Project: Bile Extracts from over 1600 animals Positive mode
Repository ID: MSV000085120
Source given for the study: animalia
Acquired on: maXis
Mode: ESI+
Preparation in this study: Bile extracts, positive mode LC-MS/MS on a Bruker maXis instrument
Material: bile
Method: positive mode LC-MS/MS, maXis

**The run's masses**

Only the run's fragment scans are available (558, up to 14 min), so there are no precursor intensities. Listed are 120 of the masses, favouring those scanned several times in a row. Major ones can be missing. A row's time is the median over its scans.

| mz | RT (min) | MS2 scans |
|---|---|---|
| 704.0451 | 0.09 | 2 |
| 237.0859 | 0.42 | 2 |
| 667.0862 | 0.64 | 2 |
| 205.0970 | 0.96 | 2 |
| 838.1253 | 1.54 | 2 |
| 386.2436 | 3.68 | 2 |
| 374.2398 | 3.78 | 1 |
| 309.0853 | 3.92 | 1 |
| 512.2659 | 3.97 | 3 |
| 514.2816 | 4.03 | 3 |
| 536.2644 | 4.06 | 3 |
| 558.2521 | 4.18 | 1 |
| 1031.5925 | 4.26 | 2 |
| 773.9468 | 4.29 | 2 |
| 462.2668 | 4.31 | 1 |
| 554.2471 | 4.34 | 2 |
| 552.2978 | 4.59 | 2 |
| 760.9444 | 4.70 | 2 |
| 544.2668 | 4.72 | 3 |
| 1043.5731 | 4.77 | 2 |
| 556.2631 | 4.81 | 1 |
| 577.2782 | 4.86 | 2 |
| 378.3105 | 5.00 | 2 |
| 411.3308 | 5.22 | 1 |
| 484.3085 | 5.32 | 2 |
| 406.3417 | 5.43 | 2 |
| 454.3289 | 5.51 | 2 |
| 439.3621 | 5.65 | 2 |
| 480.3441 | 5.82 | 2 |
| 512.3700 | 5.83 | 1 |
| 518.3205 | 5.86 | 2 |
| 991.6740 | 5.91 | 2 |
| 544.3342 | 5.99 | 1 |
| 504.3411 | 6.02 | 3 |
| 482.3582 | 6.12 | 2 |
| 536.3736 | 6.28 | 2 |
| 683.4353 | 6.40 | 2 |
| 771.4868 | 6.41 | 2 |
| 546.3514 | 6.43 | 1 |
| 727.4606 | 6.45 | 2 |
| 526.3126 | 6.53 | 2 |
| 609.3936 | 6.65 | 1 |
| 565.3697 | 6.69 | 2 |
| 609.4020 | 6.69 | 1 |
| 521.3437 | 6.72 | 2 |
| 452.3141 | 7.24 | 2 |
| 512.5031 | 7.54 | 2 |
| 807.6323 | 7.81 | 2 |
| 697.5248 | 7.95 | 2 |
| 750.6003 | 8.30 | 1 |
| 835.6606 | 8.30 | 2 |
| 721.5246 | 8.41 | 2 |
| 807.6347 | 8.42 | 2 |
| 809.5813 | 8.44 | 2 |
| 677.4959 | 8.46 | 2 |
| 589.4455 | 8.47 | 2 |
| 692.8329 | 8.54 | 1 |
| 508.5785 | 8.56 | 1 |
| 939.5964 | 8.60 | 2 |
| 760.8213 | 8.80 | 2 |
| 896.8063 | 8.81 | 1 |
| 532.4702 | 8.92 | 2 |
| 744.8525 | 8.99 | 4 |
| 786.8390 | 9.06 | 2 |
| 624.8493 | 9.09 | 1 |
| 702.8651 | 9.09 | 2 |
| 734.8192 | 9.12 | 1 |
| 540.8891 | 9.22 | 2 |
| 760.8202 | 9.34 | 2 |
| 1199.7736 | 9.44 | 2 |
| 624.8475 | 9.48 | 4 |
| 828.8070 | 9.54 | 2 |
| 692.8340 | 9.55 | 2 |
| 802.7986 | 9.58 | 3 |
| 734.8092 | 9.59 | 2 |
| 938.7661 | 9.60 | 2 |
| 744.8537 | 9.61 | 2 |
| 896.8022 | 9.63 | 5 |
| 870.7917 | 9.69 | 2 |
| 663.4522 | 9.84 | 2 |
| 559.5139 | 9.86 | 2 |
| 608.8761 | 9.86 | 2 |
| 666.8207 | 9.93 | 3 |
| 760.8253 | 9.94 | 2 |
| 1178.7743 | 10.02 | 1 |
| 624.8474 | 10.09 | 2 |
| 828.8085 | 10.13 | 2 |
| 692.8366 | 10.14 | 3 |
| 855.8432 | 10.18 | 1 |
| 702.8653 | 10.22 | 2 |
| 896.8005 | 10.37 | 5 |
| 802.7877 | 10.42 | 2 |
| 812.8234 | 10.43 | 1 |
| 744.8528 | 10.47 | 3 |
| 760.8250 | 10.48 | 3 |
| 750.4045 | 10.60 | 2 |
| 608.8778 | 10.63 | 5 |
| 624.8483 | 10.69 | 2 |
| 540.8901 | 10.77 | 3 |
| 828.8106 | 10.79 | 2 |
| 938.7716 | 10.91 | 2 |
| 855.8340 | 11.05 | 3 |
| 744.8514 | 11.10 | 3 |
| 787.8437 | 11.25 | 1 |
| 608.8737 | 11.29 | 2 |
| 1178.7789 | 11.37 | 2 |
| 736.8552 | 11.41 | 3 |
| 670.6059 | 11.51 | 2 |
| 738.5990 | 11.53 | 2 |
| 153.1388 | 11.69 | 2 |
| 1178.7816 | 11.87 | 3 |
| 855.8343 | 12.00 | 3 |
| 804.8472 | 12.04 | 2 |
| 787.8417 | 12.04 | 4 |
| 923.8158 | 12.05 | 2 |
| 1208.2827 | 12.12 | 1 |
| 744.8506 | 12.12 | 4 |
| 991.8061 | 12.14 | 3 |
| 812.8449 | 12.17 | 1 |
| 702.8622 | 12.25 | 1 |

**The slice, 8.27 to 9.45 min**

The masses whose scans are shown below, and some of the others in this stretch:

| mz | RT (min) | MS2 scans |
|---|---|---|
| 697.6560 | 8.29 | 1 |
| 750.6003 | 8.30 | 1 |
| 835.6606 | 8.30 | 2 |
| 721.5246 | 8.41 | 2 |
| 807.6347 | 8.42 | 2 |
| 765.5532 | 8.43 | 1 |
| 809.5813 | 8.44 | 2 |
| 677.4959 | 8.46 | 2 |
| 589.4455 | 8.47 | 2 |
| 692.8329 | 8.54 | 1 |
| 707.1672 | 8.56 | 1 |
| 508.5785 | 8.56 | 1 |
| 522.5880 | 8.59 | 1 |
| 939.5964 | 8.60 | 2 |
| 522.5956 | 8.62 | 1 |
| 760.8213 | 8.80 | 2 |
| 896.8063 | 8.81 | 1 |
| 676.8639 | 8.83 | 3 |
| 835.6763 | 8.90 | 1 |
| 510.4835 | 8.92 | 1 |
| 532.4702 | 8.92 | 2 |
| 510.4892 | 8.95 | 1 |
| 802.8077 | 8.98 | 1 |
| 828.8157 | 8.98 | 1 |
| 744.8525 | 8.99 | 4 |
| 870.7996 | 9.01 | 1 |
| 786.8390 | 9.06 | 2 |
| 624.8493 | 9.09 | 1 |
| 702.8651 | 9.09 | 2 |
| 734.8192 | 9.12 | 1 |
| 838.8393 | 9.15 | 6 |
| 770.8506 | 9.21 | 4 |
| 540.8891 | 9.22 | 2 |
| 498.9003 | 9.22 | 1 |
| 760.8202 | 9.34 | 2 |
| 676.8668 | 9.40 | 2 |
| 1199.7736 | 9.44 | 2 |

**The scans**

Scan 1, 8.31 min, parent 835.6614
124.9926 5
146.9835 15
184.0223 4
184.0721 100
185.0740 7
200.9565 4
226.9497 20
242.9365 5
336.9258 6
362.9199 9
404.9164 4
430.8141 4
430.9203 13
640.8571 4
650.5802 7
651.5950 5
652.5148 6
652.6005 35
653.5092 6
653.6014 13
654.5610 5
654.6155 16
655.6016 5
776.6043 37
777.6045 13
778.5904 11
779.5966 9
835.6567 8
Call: Tentative composition C47H93N2NaO6P+. A better scan would help confirm this. Confidence 0.83.
Assigned peaks: 146.9835 C4H4O4P+ | 779.5966 C43H85N2NaO6P+ loss of C4H8 | 835.6567 C47H93N2NaO6P+ precursor

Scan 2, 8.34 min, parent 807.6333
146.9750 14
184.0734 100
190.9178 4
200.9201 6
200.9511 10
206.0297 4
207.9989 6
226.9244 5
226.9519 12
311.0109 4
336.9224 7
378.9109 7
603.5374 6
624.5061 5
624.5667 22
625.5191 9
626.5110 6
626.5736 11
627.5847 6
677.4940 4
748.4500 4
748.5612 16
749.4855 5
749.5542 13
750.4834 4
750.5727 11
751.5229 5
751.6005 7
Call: A weak lead: SM 42:5;O2, C47H87N2O6P, [M+H]+. Confidence 0.61.
Assigned peaks: 184.0734 C5H15NO4P+ | 207.9989 C5H7NO6P+ | 624.5061 C37H71NO4P+ loss of C10H17NO2 | 624.5667 C42H74NO2+ loss of C5H14NO4P | 627.5847 C46H75+ | 748.5612 C44H79NO6P+ loss of C3H9N | 749.5542 C43H78N2O6P+ loss of C4H10 | 750.5727 C44H81NO6P+ loss of C3H7N | 751.6005 C45H84O6P+ loss of C2H4N2

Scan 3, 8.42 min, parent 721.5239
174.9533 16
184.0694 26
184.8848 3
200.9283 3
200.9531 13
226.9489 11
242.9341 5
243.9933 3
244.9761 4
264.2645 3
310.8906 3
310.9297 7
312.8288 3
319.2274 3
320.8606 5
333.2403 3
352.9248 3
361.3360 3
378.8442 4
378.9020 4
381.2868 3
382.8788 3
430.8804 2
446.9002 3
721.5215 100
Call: Tentative composition C41H74N2O6P+. A better scan would help confirm this.

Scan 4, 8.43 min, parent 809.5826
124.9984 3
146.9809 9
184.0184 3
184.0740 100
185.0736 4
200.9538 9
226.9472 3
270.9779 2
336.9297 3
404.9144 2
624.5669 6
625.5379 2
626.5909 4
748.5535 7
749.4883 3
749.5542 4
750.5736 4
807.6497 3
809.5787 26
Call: Tentative composition C45H82N2O8P+. A better scan would help confirm this. Confidence 0.70.
Assigned peaks: 624.5669 C42H74NO2+ loss of C3H8NO6P | 750.5736 C44H81NO6P+ loss of CHNO2 | 809.5787 C45H82N2O8P+ precursor

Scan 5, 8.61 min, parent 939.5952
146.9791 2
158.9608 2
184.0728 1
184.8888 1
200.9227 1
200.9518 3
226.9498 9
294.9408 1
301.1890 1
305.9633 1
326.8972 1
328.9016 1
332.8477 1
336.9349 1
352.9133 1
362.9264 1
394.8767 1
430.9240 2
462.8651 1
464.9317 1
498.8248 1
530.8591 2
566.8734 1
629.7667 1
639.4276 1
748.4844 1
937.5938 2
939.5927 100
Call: Tentative composition C51H88O13P+. A better scan would help confirm this.

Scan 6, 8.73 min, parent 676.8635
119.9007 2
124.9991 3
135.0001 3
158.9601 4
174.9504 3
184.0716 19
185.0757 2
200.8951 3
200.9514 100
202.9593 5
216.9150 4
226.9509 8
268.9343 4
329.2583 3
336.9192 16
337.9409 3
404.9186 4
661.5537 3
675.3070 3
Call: Likely inorganic or metal-containing ion. Confidence 0.80.

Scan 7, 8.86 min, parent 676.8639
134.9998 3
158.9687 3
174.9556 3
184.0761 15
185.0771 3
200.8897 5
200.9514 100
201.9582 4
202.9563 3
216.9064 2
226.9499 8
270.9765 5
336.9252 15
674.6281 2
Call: Likely inorganic or metal-containing ion. Confidence 0.80.

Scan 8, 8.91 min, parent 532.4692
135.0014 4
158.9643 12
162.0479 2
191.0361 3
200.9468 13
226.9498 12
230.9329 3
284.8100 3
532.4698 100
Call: Composition C32H63NNaO3+; not identified further. This ion alone may not settle the call.

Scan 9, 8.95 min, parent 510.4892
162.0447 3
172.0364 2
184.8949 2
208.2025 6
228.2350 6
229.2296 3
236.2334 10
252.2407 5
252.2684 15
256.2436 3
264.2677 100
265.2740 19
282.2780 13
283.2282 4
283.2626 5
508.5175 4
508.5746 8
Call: Fragments are those of a ceramide. Mass fits Cer 18:1;O2/14:0, C32H63NO3, as [M+H]+.
Assigned peaks: 252.2684 C17H34N+ | 264.2677 C18H34N+ | 282.2780 C18H36NO+ | 283.2626 C18H35O2+

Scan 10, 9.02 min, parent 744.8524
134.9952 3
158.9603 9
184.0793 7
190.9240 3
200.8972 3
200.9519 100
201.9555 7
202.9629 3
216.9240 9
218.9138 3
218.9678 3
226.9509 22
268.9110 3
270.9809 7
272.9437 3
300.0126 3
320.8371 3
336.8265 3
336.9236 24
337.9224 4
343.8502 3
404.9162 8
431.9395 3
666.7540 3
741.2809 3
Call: Probably not a sample metabolite as such: salt cluster ion, C8H13O22PNa11+. Confidence 0.62.

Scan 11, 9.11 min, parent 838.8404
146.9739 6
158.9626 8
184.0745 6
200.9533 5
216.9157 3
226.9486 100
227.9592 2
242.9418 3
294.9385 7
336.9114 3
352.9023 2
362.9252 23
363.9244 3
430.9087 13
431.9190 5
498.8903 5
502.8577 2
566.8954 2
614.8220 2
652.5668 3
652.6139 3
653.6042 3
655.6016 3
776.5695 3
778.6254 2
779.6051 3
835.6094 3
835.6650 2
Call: Likely salt cluster ion. Confidence 0.89.

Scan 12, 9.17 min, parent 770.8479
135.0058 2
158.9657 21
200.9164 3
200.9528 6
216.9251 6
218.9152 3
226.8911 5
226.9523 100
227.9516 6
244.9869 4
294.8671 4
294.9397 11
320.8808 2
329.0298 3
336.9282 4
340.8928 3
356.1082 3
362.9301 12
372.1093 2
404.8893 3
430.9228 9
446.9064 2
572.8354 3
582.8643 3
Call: Likely salt cluster ion. Confidence 0.90.

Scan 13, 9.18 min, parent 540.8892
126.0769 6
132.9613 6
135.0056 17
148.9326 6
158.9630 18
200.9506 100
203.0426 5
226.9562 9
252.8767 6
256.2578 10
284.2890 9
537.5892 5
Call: Likely inorganic or metal-containing ion. Confidence 0.80.

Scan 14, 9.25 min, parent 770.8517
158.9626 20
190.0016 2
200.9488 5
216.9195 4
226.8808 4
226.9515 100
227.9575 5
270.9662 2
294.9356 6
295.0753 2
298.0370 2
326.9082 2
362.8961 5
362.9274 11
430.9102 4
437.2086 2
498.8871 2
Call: Likely salt cluster ion. Confidence 0.90.

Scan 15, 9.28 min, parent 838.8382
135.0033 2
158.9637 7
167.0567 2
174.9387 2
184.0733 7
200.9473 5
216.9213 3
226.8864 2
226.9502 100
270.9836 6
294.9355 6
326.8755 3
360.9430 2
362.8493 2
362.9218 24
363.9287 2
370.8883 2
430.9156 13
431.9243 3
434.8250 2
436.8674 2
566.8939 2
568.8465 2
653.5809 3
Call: Likely salt cluster ion. Confidence 0.89.

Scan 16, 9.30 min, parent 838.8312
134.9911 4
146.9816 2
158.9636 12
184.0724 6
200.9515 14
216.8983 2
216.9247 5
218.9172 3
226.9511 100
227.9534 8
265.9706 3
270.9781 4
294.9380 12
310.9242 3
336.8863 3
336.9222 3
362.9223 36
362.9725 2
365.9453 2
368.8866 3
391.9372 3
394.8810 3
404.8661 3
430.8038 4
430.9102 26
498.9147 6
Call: Probably not a sample metabolite as such: salt cluster ion, C12H8O20F6Na11+. Confidence 0.89.

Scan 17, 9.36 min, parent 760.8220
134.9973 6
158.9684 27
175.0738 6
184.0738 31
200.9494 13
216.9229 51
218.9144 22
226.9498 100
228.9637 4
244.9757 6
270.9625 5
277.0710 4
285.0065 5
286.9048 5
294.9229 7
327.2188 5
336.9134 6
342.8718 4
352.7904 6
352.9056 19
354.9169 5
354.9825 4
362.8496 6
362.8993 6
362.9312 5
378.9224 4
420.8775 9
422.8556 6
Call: Probably not a sample metabolite as such: salt cluster ion, C10H10O20ClNa12+. Confidence 0.53.

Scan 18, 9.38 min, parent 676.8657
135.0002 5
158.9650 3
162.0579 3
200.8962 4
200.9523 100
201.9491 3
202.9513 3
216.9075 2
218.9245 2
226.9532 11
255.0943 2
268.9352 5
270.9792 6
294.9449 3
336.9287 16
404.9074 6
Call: Likely inorganic or metal-containing ion. Confidence 0.80.

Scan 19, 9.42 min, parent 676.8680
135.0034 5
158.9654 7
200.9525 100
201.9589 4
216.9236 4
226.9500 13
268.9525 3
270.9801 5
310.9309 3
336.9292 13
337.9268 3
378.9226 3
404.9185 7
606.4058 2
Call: Likely inorganic or metal-containing ion. Confidence 0.80.

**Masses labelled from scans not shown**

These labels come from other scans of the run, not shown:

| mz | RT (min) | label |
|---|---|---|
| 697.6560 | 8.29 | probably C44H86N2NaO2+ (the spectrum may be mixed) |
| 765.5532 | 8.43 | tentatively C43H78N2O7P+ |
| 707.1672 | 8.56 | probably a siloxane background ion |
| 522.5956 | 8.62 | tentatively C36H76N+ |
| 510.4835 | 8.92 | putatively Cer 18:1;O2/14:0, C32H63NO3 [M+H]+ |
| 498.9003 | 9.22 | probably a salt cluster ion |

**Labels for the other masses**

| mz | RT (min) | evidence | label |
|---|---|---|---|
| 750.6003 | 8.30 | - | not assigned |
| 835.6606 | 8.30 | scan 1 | tentatively C47H93N2NaO6P+ |
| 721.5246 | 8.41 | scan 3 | tentatively C41H74N2O6P+ |
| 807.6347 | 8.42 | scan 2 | tentatively SM 42:5;O2, C47H87N2O6P [M+H]+ |
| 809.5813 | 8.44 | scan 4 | tentatively C45H82N2O8P+ |
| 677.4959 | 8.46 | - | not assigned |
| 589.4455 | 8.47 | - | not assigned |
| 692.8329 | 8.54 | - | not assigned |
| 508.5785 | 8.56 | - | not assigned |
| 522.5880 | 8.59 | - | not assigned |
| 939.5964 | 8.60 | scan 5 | tentatively C51H88O13P+ |
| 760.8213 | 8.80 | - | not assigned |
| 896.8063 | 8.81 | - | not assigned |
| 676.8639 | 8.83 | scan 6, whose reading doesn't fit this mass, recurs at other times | not assigned (perhaps background, or a peak's tail) |
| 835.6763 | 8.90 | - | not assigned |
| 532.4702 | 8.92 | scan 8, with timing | probably [M+Na]+ of the molecule that gives 510.4892 (Cer 18:1;O2/14:0) |
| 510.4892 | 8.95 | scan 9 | Cer 18:1;O2/14:0, C32H63NO3 [M+H]+ |
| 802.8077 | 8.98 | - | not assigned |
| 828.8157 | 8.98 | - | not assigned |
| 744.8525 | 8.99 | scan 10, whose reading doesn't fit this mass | not assigned |
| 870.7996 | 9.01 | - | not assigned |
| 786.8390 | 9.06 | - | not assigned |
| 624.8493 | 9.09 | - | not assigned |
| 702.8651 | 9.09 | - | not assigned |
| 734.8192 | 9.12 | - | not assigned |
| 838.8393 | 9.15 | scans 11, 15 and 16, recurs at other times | probably a salt cluster ion (perhaps background, or a peak's tail) |
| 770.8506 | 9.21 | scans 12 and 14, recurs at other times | probably a salt cluster ion (perhaps background, or a peak's tail) |
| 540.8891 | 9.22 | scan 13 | probably an inorganic or metal-containing ion |
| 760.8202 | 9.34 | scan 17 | probably a salt cluster ion |
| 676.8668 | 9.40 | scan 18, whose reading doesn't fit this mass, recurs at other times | not assigned (perhaps background, or a peak's tail) |
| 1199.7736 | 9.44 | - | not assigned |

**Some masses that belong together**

- At 8.95 min, 2 masses probably come from one molecule, Cer 18:1;O2/14:0 (C32H63NO3): 510.4892 [M+H]+ and 532.4702 [M+Na]+.